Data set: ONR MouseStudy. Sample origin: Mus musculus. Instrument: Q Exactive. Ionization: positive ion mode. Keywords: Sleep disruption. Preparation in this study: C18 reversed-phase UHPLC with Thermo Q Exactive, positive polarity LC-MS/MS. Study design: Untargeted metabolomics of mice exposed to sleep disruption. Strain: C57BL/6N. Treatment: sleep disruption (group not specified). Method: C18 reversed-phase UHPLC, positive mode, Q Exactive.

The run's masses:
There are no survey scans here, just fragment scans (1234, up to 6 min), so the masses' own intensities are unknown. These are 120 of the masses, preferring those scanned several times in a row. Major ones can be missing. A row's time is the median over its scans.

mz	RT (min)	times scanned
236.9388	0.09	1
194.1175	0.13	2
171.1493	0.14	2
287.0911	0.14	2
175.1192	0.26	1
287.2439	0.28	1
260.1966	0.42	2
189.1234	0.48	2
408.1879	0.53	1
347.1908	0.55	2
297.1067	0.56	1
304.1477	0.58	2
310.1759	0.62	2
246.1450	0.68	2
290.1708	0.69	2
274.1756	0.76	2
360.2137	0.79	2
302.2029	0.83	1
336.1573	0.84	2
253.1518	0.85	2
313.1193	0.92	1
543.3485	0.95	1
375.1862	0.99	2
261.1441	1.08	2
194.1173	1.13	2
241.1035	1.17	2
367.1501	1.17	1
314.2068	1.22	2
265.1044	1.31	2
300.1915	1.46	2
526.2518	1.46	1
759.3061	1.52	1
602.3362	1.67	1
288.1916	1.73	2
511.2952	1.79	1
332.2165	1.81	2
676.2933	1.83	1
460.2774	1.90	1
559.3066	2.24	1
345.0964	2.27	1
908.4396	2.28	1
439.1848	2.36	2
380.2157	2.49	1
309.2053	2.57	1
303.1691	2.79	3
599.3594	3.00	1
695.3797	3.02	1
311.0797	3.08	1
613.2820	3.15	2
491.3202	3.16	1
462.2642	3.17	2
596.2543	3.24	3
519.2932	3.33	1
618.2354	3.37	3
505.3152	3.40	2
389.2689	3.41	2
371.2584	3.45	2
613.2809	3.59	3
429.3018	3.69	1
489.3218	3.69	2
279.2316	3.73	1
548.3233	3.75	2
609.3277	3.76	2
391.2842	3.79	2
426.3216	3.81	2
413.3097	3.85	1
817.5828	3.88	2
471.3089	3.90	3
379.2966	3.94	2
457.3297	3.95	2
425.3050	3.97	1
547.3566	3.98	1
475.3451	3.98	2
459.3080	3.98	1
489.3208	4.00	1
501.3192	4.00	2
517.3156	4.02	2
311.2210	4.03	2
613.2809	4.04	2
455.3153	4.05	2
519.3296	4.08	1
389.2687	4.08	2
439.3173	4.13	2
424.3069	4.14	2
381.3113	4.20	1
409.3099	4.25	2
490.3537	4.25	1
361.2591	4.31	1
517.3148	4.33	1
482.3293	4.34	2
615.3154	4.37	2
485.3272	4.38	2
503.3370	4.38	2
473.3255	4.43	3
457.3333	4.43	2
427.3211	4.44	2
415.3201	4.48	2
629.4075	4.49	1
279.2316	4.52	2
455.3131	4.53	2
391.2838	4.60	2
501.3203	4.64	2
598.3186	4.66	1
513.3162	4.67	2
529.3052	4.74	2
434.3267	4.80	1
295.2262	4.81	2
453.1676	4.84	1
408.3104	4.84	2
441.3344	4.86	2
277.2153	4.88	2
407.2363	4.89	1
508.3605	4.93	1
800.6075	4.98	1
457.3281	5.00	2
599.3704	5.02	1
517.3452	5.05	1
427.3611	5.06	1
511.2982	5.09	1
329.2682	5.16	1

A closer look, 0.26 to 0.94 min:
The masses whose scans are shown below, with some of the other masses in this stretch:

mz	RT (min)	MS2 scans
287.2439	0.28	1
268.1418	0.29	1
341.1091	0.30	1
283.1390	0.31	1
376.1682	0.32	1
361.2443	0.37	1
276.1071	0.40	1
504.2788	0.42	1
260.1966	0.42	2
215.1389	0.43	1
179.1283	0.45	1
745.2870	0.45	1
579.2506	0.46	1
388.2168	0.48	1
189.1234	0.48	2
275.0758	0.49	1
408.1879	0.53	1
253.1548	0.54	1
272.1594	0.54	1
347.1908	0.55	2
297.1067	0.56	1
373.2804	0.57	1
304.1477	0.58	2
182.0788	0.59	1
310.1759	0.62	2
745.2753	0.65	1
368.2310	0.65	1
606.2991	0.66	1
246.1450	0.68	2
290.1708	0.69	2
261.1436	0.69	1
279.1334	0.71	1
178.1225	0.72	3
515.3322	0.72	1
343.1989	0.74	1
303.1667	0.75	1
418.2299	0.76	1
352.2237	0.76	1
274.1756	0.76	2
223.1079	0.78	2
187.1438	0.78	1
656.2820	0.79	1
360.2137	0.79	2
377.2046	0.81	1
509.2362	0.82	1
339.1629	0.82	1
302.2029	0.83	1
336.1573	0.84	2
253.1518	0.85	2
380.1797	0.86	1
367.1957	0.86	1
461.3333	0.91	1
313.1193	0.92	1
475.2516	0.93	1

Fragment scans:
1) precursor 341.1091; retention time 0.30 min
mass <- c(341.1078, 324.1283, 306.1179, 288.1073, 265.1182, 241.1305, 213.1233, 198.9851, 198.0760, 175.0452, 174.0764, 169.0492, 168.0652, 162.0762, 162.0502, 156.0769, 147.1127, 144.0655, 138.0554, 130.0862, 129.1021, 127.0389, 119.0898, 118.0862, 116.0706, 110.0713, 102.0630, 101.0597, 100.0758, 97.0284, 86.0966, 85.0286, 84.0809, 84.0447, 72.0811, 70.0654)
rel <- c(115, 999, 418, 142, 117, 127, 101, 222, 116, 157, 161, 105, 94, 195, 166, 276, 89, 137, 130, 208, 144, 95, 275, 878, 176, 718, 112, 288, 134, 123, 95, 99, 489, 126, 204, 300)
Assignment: By mass alone: 147.1127 C6H15N2O2+, 144.0655 C6H10NO3+, 138.0554 C7H8NO2+, 118.0862 C5H12NO2+, 116.0706 C5H10NO2+, 101.0597 C5H9O2+, 100.0758 C5H10NO+, 97.0284 C5H5O2+, 86.0966 C5H12N+, 85.0286 C4H5O2+, 84.0809 C5H10N+, 84.0447 C4H6NO+, 72.0811 C4H10N+, 70.0654 C4H8N+. Possible markers: 84.0809 (lysine or pipecolate immonium), 70.0654 (proline immonium).

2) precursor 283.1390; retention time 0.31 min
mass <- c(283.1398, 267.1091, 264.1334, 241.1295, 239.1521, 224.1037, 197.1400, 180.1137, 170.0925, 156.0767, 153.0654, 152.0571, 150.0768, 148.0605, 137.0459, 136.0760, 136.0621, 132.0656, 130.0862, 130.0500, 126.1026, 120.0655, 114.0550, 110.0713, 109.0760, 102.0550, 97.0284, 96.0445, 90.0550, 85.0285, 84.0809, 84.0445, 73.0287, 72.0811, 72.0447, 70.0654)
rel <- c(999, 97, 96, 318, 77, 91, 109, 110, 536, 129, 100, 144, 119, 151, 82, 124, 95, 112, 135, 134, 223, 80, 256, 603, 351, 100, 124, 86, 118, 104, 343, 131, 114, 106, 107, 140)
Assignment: C12H19N4O4+; most likely C12H18N4O4 as [M+H]+. No structure assigned. This scan alone may not settle the call.
Peak assignments: m/z 70.0654 C4H8N+; m/z 72.0447 C3H6NO+; m/z 72.0811 C4H10N+; m/z 73.0287 C3H5O2+; m/z 84.0445 C4H6NO+; m/z 84.0809 C5H10N+; m/z 85.0285 C4H5O2+; m/z 90.0550 C3H8NO2+; m/z 96.0445 C5H6NO+; m/z 97.0284 C5H5O2+; m/z 102.0550 C4H8NO2+; m/z 109.0760 C6H9N2+; m/z 110.0713 C5H8N3+; m/z 114.0550 C5H8NO2+; m/z 120.0655 C4H10NO3+; m/z 126.1026 C6H12N3+; m/z 130.0500 C5H8NO3+; m/z 130.0862 C6H12NO2+; m/z 132.0656 C5H10NO3+; m/z 136.0760 C8H10NO+; m/z 137.0459 C5H5N4O+; m/z 148.0605 C5H10NO4+; m/z 150.0768 C5H12NO4+; m/z 152.0571 C7H8N2O2+•; m/z 153.0654 C7H9N2O2+; m/z 156.0767 C6H10N3O2+; m/z 170.0925 C7H12N3O2+; m/z 180.1137 C9H14N3O+; m/z 197.1400 C9H17N4O+; m/z 224.1037 C10H14N3O3+; m/z 241.1295 C10H17N4O3+; m/z 267.1091 C11H15N4O4+; m/z 283.1398 C12H19N4O4+ (precursor)
Possible structures for C12H18N4O4 [M+H]+ (probability): CC(=O)NCCC(=O)NC(Cc1cncn1C)C(=O)O (in silico): 17%; other: 83%

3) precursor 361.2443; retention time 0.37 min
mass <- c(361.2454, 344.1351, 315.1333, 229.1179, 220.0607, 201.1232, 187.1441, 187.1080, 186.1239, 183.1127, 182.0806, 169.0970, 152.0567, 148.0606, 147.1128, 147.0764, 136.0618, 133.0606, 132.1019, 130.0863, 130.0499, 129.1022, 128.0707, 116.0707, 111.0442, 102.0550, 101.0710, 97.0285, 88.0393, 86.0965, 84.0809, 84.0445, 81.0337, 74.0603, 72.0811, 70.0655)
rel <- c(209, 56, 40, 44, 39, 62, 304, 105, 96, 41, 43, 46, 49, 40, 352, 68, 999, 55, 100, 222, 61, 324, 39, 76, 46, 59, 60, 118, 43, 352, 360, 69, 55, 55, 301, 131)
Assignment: Ion formula C16H33N4O5+; adduct and structure open. Likely class: Polypeptides.
Peak assignments: m/z 70.0655 C4H8N+; m/z 72.0811 C4H10N+; m/z 74.0603 C3H8NO+; m/z 81.0337 C5H5O+; m/z 84.0445 C4H6NO+; m/z 84.0809 C5H10N+; m/z 86.0965 C5H12N+; m/z 88.0393 C3H6NO2+; m/z 97.0285 C5H5O2+; m/z 101.0710 C4H9N2O+; m/z 102.0550 C4H8NO2+; m/z 111.0442 C6H7O2+; m/z 116.0707 C5H10NO2+; m/z 129.1022 C6H13N2O+; m/z 130.0499 C5H8NO3+; m/z 130.0863 C6H12NO2+; m/z 132.1019 C6H14NO2+; m/z 133.0606 C4H9N2O3+; m/z 147.0764 C5H11N2O3+; m/z 147.1128 C6H15N2O2+; m/z 148.0606 C5H10NO4+; m/z 169.0970 C8H13N2O2+; m/z 182.0806 C9H12NO3+; m/z 183.1127 C9H15N2O2+; m/z 186.1239 C8H16N3O2+; m/z 187.1080 C8H15N2O3+; m/z 187.1441 C9H19N2O2+; m/z 201.1232 C9H17N2O3+; m/z 229.1179 C10H17N2O4+; m/z 361.2454 C16H33N4O5+ (precursor)

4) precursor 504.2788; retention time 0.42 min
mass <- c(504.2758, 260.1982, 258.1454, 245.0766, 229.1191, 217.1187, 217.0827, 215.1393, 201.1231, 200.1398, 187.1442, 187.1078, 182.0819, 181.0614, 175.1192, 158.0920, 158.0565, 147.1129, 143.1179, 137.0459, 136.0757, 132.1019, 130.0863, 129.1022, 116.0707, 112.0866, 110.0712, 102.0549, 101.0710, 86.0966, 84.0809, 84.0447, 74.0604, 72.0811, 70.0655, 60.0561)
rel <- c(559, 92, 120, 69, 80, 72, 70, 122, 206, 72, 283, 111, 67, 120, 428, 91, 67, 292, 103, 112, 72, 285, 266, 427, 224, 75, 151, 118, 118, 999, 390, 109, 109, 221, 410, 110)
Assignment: By mass alone: 158.0920 C6H12N3O2+, 147.1129 C6H15N2O2+, 143.1179 C7H15N2O+, 136.0757 C8H10NO+, 132.1019 C6H14NO2+, 130.0863 C6H12NO2+, 129.1022 C6H13N2O+, 116.0707 C5H10NO2+, 112.0866 C5H10N3+, 110.0712 C5H8N3+, 102.0549 C4H8NO2+, 101.0710 C4H9N2O+, 86.0966 C5H12N+, 84.0809 C5H10N+, 84.0447 C4H6NO+, 74.0604 C3H8NO+, 72.0811 C4H10N+, 70.0655 C4H8N+. Possible markers: 110.0712 (histidine immonium), 86.0966 (leucine or isoleucine immonium), 84.0809 (lysine or pipecolate immonium).

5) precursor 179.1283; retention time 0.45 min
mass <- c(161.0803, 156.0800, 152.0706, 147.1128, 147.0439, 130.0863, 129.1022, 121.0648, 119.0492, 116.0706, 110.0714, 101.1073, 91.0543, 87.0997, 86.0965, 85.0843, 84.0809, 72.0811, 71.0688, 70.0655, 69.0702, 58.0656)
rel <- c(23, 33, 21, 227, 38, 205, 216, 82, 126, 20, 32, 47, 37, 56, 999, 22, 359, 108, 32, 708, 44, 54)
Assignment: Best ion formula, uncertain: C9H15N4+. The call may need more than this one scan.
Peak assignments: m/z 58.0656 C3H8N+; m/z 69.0702 C5H9+; m/z 70.0655 C4H8N+; m/z 72.0811 C4H10N+; m/z 84.0809 C5H10N+; m/z 86.0965 C5H12N+; m/z 101.1073 C5H13N2+

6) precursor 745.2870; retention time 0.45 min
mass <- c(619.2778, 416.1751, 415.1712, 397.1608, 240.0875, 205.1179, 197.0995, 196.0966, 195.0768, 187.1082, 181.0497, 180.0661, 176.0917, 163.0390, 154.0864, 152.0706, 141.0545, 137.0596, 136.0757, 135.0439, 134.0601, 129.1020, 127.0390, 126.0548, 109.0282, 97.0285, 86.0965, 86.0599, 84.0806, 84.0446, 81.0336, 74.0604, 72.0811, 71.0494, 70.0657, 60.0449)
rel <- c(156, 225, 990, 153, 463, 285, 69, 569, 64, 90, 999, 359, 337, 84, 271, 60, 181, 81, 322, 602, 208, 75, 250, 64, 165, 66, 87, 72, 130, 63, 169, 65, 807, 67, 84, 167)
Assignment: By mass alone: 154.0864 C8H12NO2+, 152.0706 C8H10NO2+, 136.0757 C8H10NO+, 127.0390 C6H7O3+, 97.0285 C5H5O2+, 86.0965 C5H12N+, 86.0599 C4H8NO+, 84.0806 C5H10N+, 84.0446 C4H6NO+, 81.0336 C5H5O+, 74.0604 C3H8NO+, 72.0811 C4H10N+, 71.0494 C4H7O+, 70.0657 C4H8N+, 60.0449 C2H6NO+. Possible markers: 136.0757 (tyrosine immonium). Candidate ion formulas, none certain: C29H49N2O20+, score 0.43.

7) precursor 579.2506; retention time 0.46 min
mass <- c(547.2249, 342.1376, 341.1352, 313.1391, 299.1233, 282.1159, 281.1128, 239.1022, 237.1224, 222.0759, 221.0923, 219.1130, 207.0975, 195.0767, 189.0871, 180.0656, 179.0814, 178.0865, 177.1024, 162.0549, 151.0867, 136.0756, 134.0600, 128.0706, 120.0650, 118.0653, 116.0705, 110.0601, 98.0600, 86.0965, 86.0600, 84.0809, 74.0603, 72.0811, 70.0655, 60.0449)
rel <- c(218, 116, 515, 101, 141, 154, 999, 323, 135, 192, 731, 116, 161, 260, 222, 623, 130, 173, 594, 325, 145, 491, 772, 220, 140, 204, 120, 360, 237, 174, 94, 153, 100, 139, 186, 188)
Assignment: Losses from the precursor: CH4O to 547.2249. By mass alone: 151.0867 C8H11N2O+, 136.0756 C8H10NO+, 128.0706 C6H10NO2+, 120.0650 C4H10NO3+, 118.0653 C8H8N+, 116.0705 C5H10NO2+, 110.0601 C6H8NO+, 98.0600 C5H8NO+, 86.0965 C5H12N+, 86.0600 C4H8NO+, 84.0809 C5H10N+, 74.0603 C3H8NO+, 72.0811 C4H10N+, 70.0655 C4H8N+, 60.0449 C2H6NO+. Possible markers: 136.0756 (tyrosine immonium), 86.0965 (leucine or isoleucine immonium), 84.0809 (lysine or pipecolate immonium). Candidate ion formulas, none certain: C23H39N4O13+, score 0.16.

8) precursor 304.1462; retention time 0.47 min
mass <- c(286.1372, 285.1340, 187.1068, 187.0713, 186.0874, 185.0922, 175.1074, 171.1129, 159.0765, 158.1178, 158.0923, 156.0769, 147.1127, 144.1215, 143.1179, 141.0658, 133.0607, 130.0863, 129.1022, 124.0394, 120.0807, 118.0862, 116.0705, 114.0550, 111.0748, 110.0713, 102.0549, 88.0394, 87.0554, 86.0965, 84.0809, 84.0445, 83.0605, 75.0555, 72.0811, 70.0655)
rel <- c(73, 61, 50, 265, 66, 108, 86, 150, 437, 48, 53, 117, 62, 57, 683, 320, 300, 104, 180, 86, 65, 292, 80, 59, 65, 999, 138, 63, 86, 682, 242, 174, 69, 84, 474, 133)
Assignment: By mass alone: 147.1127 C6H15N2O2+, 143.1179 C7H15N2O+, 130.0863 C6H12NO2+, 120.0807 C8H10N+, 118.0862 C5H12NO2+, 116.0705 C5H10NO2+, 110.0713 C5H8N3+, 102.0549 C4H8NO2+, 88.0394 C3H6NO2+, 87.0554 C3H7N2O+, 86.0965 C5H12N+, 84.0809 C5H10N+, 84.0445 C4H6NO+, 83.0605 C4H7N2+, 75.0555 C2H7N2O+, 72.0811 C4H10N+, 70.0655 C4H8N+. Possible markers: 110.0713 (histidine immonium), 86.0965 (leucine or isoleucine immonium), 84.0809 (lysine or pipecolate immonium).

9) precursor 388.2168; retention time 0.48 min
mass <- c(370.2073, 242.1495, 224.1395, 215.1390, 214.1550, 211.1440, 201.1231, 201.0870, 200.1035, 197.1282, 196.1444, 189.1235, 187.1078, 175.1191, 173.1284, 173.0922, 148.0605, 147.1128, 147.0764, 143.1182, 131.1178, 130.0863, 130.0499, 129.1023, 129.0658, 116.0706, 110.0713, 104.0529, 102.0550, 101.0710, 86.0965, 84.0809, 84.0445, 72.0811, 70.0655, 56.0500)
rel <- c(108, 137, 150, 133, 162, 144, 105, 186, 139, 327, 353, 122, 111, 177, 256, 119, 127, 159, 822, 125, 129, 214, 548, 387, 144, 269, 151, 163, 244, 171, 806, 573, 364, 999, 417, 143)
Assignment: Tentatively Gln-Leu-Gln, CC(C)CC(NC(=O)C(N)CCC(N)=O)C(=O)NC(CCC(N)=O)C(=O)O or a related isomer (C16H29N5O6, [M+H]+). Likely class: Polypeptides.
Peak assignments: m/z 56.0500 C3H6N+; m/z 70.0655 C4H8N+; m/z 72.0811 C4H10N+; m/z 84.0445 C4H6NO+; m/z 84.0809 C5H10N+; m/z 86.0965 C5H12N+; m/z 101.0710 C4H9N2O+; m/z 102.0550 C4H8NO2+; m/z 110.0713 C5H8N3+; m/z 116.0706 C5H10NO2+; m/z 129.0658 C5H9N2O2+; m/z 129.1023 C6H13N2O+; m/z 130.0499 C5H8NO3+; m/z 130.0863 C6H12NO2+; m/z 131.1178 C6H15N2O+; m/z 143.1182 C7H15N2O+; m/z 147.0764 C5H11N2O3+; m/z 147.1128 C6H15N2O2+; m/z 148.0605 C5H10NO4+; m/z 173.0922 C7H13N2O3+; m/z 173.1284 C8H17N2O2+; m/z 175.1191 C6H15N4O2+; m/z 187.1078 C8H15N2O3+; m/z 189.1235 C8H17N2O3+; m/z 196.1444 C10H18N3O+; m/z 197.1282 C10H17N2O2+; m/z 200.1035 C8H14N3O3+; m/z 201.0870 C8H13N2O4+; m/z 201.1231 C9H17N2O3+; m/z 211.1440 C11H19N2O2+; m/z 214.1550 C10H20N3O2+; m/z 215.1390 C10H19N2O3+; m/z 224.1395 C11H18N3O2+; m/z 242.1495 C11H20N3O3+; m/z 370.2073 C16H28N5O5+
Possible structures for C16H29N5O6 [M+H]+ (probability): Gln-Leu-Gln, CC(C)CC(NC(=O)C(N)CCC(N)=O)C(=O)NC(CCC(N)=O)C(=O)O: 39%; Gln-Ile-Gln, CCC(C)C(NC(=O)C(N)CCC(N)=O)C(=O)NC(CCC(N)=O)C(=O)O: 6%; other: 55%

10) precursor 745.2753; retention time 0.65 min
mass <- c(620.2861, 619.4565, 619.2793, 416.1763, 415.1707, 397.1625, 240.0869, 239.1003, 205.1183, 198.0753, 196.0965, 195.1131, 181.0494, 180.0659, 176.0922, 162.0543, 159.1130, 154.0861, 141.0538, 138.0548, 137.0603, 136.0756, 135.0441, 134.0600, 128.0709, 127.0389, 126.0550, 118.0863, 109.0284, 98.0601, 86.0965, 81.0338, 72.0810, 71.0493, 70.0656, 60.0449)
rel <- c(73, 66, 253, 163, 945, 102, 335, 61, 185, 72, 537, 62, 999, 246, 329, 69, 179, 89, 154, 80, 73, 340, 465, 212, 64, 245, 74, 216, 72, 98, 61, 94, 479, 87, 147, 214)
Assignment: By mass alone: 159.1130 C7H15N2O2+, 137.0603 C8H9O2+, 128.0709 C6H10NO2+, 126.0550 C6H8NO2+, 118.0863 C5H12NO2+, 109.0284 C6H5O2+, 98.0601 C5H8NO+, 86.0965 C5H12N+, 81.0338 C5H5O+, 72.0810 C4H10N+, 71.0493 C4H7O+, 70.0656 C4H8N+, 60.0449 C2H6NO+.

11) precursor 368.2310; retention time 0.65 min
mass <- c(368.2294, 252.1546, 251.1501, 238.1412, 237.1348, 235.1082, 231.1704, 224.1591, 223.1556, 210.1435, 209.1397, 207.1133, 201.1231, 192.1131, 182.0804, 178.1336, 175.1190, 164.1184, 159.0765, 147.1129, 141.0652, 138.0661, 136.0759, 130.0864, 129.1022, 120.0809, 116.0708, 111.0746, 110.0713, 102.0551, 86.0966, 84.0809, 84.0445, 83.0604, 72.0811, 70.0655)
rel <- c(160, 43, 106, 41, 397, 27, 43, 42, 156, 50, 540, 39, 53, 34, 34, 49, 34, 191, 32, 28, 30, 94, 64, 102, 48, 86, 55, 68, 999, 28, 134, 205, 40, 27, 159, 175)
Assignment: C17H30N5O4+; most likely C17H29N5O4 as [M+H]+. No structure assigned.
Peak assignments: m/z 70.0655 C4H8N+; m/z 72.0811 C4H10N+; m/z 84.0445 C4H6NO+; m/z 84.0809 C5H10N+; m/z 86.0966 C5H12N+; m/z 110.0713 C5H8N3+; m/z 116.0708 C5H10NO2+; m/z 120.0809 C8H10N+; m/z 129.1022 C6H13N2O+; m/z 130.0864 C6H12NO2+; m/z 136.0759 C8H10NO+; m/z 138.0661 C6H8N3O+; m/z 164.1184 C9H14N3+; m/z 178.1336 C10H16N3+; m/z 201.1231 C9H17N2O3+; m/z 209.1397 C10H17N4O+; m/z 223.1556 C11H19N4O+; m/z 231.1704 C11H23N2O3+; m/z 237.1348 C11H17N4O2+; m/z 251.1501 C12H19N4O2+; m/z 368.2294 C17H30N5O4+ (precursor)
Possible structures for C17H29N5O4 [M+H]+ (probability): CCC(C)C(NC(=O)C(NC(=O)C(N)Cc1cnc[nH]1)C(C)C)C(=O)O: 17%; CC(C)CC(NC(=O)C(NC(=O)C(N)Cc1cnc[nH]1)C(C)C)C(=O)O: 6%; other: 77%

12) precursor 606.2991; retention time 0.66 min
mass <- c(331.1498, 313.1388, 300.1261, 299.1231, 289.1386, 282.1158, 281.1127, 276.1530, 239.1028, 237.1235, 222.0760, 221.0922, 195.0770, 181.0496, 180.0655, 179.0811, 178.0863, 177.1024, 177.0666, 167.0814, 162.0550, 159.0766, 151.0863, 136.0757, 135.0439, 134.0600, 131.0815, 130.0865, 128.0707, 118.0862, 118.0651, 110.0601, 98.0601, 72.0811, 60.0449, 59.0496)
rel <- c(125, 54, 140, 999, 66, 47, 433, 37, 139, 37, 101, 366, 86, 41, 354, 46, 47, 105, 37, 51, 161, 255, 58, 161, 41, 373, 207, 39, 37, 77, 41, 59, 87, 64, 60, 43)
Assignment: By mass alone: 159.0766 C6H11N2O3+, 136.0757 C8H10NO+, 131.0815 C5H11N2O2+, 118.0862 C5H12NO2+, 110.0601 C6H8NO+, 98.0601 C5H8NO+, 72.0811 C4H10N+, 60.0449 C2H6NO+. Possible markers: 136.0757 (tyrosine immonium).

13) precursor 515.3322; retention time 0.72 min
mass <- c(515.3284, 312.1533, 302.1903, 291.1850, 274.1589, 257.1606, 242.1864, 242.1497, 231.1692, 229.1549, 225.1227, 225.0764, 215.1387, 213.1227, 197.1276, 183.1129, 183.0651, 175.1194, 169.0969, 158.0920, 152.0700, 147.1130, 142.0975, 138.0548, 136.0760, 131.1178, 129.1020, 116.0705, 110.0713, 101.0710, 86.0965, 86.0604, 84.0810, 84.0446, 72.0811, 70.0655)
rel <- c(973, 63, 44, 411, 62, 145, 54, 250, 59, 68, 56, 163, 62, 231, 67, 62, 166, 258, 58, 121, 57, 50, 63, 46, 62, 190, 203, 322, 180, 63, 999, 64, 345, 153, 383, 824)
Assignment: Best ion formula, uncertain: C22H43N8O6+.
Peak assignments: m/z 70.0655 C4H8N+; m/z 72.0811 C4H10N+; m/z 84.0446 C4H6NO+; m/z 84.0810 C5H10N+; m/z 86.0604 C4H8NO+; m/z 86.0965 C5H12N+; m/z 101.0710 C4H9N2O+; m/z 110.0713 C5H8N3+; m/z 116.0705 C5H10NO2+; m/z 129.1020 C6H13N2O+; m/z 131.1178 C6H15N2O+; m/z 136.0760 C8H10NO+; m/z 138.0548 C7H8NO2+; m/z 142.0975 C6H12N3O+; m/z 147.1130 C6H15N2O2+; m/z 152.0700 C8H10NO2+; m/z 158.0920 C6H12N3O2+; m/z 169.0969 C8H13N2O2+; m/z 175.1194 C6H15N4O2+; m/z 183.0651 C9H11O4+; m/z 183.1129 C9H15N2O2+; m/z 197.1276 C10H17N2O2+; m/z 213.1227 C10H17N2O3+; m/z 215.1387 C10H19N2O3+; m/z 225.1227 C11H17N2O3+; m/z 229.1549 C11H21N2O3+; m/z 242.1497 C11H20N3O3+; m/z 242.1864 C12H24N3O2+; m/z 257.1606 C11H21N4O3+; m/z 515.3284 C22H43N8O6+ (precursor)

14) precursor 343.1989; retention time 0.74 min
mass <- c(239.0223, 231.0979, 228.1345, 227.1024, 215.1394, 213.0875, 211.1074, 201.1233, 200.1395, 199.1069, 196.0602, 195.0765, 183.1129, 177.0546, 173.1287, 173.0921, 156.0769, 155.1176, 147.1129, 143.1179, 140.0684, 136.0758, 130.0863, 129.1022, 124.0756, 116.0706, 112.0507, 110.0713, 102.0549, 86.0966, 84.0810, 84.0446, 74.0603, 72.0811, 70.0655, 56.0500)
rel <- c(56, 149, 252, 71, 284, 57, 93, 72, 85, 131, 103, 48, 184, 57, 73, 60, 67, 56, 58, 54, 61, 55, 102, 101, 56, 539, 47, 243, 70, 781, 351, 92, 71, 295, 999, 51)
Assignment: Tentatively Leu-Asn-Pro, CC(C)CC(N)C(=O)NC(CC(N)=O)C(=O)N1CCCC1C(=O)O or a related isomer (C15H26N4O5, [M+H]+).
Peak assignments: m/z 56.0500 C3H6N+; m/z 70.0655 C4H8N+; m/z 72.0811 C4H10N+; m/z 74.0603 C3H8NO+; m/z 84.0446 C4H6NO+; m/z 84.0810 C5H10N+; m/z 86.0966 C5H12N+; m/z 102.0549 C4H8NO2+; m/z 110.0713 C5H8N3+; m/z 112.0507 C4H6N3O+; m/z 116.0706 C5H10NO2+; m/z 124.0756 C7H10NO+; m/z 129.1022 C6H13N2O+; m/z 130.0863 C6H12NO2+; m/z 136.0758 C8H10NO+; m/z 143.1179 C7H15N2O+; m/z 147.1129 C6H15N2O2+; m/z 155.1176 C8H15N2O+; m/z 156.0769 C6H10N3O2+; m/z 173.0921 C7H13N2O3+; m/z 173.1287 C8H17N2O2+; m/z 177.0546 C10H9O3+; m/z 183.1129 C9H15N2O2+; m/z 195.0765 C9H11N2O3+; m/z 196.0602 C9H10NO4+; m/z 199.1069 C9H15N2O3+; m/z 200.1395 C9H18N3O2+; m/z 201.1233 C9H17N2O3+; m/z 211.1074 C10H15N2O3+; m/z 213.0875 C9H13N2O4+; m/z 215.1394 C10H19N2O3+; m/z 227.1024 C10H15N2O4+; m/z 228.1345 C10H18N3O3+; m/z 231.0979 C9H15N2O5+
Possible structures for C15H26N4O5 [M+H]+ (probability): Leu-Asn-Pro, CC(C)CC(N)C(=O)NC(CC(N)=O)C(=O)N1CCCC1C(=O)O: 38%; Ile-Asn-Pro, CCC(C)C(N)C(=O)NC(CC(N)=O)C(=O)N1CCCC1C(=O)O: 7%; other: 55%

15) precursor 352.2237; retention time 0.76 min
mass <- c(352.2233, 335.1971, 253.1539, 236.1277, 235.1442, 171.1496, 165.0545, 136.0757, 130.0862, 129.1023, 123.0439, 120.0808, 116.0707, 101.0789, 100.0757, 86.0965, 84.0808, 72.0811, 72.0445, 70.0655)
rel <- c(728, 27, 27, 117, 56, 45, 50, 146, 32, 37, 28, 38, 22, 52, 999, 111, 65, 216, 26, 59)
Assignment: C18H30N3O4+; most likely C18H29N3O4 as [M+H]+. No structure assigned. Likely class: Phenols. This scan alone may not settle the call.
Peak assignments: m/z 70.0655 C4H8N+; m/z 72.0811 C4H10N+; m/z 84.0808 C5H10N+; m/z 86.0965 C5H12N+; m/z 100.0757 C5H10NO+; m/z 136.0757 C8H10NO+; m/z 165.0545 C9H9O3+; m/z 171.1496 C9H19N2O+; m/z 235.1442 C13H19N2O2+; m/z 236.1277 C13H18NO3+; m/z 352.2233 C18H30N3O4+ (precursor)
Possible structures for C18H29N3O4 [M+H]+ (probability): CC(=O)NCCCCNCCCNC(=O)CCc1ccc(O)c(O)c1 (in silico): 12%; CC(=O)NCCCNCCCCNC(=O)CCc1ccc(O)c(O)c1 (in silico): 5%; other: 83%

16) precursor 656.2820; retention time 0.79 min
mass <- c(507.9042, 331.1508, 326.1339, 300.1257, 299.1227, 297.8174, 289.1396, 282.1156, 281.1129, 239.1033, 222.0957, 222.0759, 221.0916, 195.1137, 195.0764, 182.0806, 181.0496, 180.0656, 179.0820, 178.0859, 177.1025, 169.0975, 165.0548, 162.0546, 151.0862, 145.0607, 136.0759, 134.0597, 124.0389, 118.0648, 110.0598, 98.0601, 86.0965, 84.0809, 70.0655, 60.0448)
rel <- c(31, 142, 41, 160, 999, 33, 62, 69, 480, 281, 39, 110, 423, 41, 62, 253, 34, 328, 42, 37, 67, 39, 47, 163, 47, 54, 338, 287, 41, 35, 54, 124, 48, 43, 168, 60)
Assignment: By mass alone: 145.0607 C5H9N2O3+, 136.0759 C8H10NO+, 98.0601 C5H8NO+, 70.0655 C4H8N+, 60.0448 C2H6NO+. Possible markers: 136.0759 (tyrosine immonium), 70.0655 (proline immonium).

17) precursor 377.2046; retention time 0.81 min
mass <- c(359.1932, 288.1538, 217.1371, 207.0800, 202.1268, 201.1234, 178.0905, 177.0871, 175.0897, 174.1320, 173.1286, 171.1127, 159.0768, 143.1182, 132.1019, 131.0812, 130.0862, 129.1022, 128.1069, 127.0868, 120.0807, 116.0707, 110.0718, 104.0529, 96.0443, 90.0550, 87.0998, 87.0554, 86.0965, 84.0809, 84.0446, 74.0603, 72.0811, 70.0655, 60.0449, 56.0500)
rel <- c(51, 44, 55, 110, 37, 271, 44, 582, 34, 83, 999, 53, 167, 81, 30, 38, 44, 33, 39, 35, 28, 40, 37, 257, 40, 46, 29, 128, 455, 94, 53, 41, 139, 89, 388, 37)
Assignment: By mass alone: 173.1286 C8H17N2O2+, 143.1182 C7H15N2O+, 87.0554 C3H7N2O+, 86.0965 C5H12N+, 84.0809 C5H10N+, 84.0446 C4H6NO+, 72.0811 C4H10N+, 70.0655 C4H8N+, 60.0449 C2H6NO+. Possible markers: 86.0965 (leucine or isoleucine immonium).

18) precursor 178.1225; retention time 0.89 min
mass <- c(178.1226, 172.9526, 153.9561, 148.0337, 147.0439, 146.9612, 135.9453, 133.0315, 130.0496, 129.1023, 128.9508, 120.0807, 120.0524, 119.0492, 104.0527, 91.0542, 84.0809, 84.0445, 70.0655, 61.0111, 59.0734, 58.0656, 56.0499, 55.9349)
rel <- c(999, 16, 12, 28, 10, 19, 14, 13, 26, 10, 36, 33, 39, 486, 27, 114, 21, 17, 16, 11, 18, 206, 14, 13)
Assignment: Ion formula C11H16NO+; adduct and structure open.
Peak assignments: m/z 58.0656 C3H8N+; m/z 84.0809 C5H10N+; m/z 91.0542 C7H7+; m/z 119.0492 C8H7O+; m/z 120.0807 C8H10N+; m/z 178.1226 C11H16NO+ (precursor)
Possible structures for C11H16NO [M]+ (probability): (3-formylphenyl)methyl-trimethylazanium, C[N+](C)(C)Cc1cccc(C=O)c1: 34%; (2-formylphenyl)methyl-trimethylazanium, C[N+](C)(C)Cc1ccccc1C=O: 27%; trimethyl(phenacyl)azanium, C[N+](C)(C)CC(=O)c1ccccc1: 16%; (4-formylphenyl)methyl-trimethylazanium, C[N+](C)(C)Cc1ccc(C=O)cc1: 4%; other: 19%

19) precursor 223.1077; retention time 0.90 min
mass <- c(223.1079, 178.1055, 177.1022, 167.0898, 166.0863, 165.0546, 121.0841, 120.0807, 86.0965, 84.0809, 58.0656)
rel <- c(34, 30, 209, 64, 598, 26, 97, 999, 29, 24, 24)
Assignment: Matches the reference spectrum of Glycyl-L-phenylalanine. Formula C11H14N2O3, ion [M+H]+, structure NCC(=O)NC(Cc1ccccc1)C(=O)O. Compound class: Organic acids and derivatives > Carboxylic acids and derivatives.
Peak assignments: m/z 58.0656 C3H8N+; m/z 120.0807 C8H10N+ phenylalanine immonium; m/z 165.0546 C9H9O3+; m/z 166.0863 C9H12NO2+ from *NC(Cc1ccccc1)C(=O)O; m/z 177.1022 C10H13N2O+; m/z 223.1079 C11H15N2O3+ (precursor)

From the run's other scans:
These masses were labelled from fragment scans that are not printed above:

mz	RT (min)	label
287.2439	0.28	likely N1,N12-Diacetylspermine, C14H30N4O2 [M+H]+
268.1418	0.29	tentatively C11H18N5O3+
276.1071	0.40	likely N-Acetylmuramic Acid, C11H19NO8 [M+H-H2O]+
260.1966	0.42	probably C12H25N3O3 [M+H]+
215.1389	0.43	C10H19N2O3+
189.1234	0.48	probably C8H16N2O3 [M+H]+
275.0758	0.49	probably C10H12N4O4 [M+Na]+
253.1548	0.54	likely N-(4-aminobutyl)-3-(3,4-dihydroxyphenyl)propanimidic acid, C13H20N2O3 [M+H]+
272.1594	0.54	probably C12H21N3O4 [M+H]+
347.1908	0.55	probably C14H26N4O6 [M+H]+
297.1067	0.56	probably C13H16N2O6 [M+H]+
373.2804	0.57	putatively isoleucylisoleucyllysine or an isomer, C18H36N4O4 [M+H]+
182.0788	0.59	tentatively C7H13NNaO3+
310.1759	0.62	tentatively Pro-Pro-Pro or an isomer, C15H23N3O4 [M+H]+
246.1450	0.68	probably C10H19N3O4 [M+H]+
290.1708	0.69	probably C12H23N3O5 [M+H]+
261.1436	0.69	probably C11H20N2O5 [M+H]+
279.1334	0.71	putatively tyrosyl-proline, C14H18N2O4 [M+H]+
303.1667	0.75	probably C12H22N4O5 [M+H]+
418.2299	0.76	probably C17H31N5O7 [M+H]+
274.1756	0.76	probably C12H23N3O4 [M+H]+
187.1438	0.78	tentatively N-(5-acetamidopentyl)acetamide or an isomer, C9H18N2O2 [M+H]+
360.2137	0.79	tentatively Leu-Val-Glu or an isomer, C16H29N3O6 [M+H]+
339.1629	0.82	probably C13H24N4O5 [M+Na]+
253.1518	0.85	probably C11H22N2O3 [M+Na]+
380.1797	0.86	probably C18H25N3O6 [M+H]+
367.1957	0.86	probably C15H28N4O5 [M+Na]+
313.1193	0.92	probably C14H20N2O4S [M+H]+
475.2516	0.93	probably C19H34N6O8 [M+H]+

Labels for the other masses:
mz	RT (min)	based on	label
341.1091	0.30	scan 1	unlabelled
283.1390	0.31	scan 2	probably C12H18N4O4 [M+H]+
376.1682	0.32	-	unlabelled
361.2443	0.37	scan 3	C16H33N4O5+
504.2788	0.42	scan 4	unlabelled
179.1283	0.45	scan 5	tentatively C9H15N4+
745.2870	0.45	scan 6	unlabelled
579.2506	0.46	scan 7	unlabelled
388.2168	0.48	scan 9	tentatively Gln-Leu-Gln or an isomer, C16H29N5O6 [M+H]+
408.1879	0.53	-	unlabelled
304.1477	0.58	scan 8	unlabelled
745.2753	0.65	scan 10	unlabelled
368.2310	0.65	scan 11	probably C17H29N5O4 [M+H]+
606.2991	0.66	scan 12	unlabelled
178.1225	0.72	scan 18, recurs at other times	C11H16NO+ (perhaps background, or a peak's tail)
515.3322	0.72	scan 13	tentatively C22H43N8O6+
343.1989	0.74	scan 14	tentatively Leu-Asn-Pro or an isomer, C15H26N4O5 [M+H]+
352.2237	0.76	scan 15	probably C18H29N3O4 [M+H]+
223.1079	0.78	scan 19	putatively Glycyl-L-phenylalanine, C11H14N2O3 [M+H]+
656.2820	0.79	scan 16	unlabelled
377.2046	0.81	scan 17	unlabelled
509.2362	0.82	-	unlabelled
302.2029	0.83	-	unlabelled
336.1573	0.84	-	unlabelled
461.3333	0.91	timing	probably [2M+H]+ of the molecule that gives 253.1518 (C11H22N2O3)

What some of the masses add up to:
- At 0.85 min, 2 masses probably come from one molecule, C11H22N2O3: 253.1518 [M+Na]+ and 461.3333 [2M+H]+.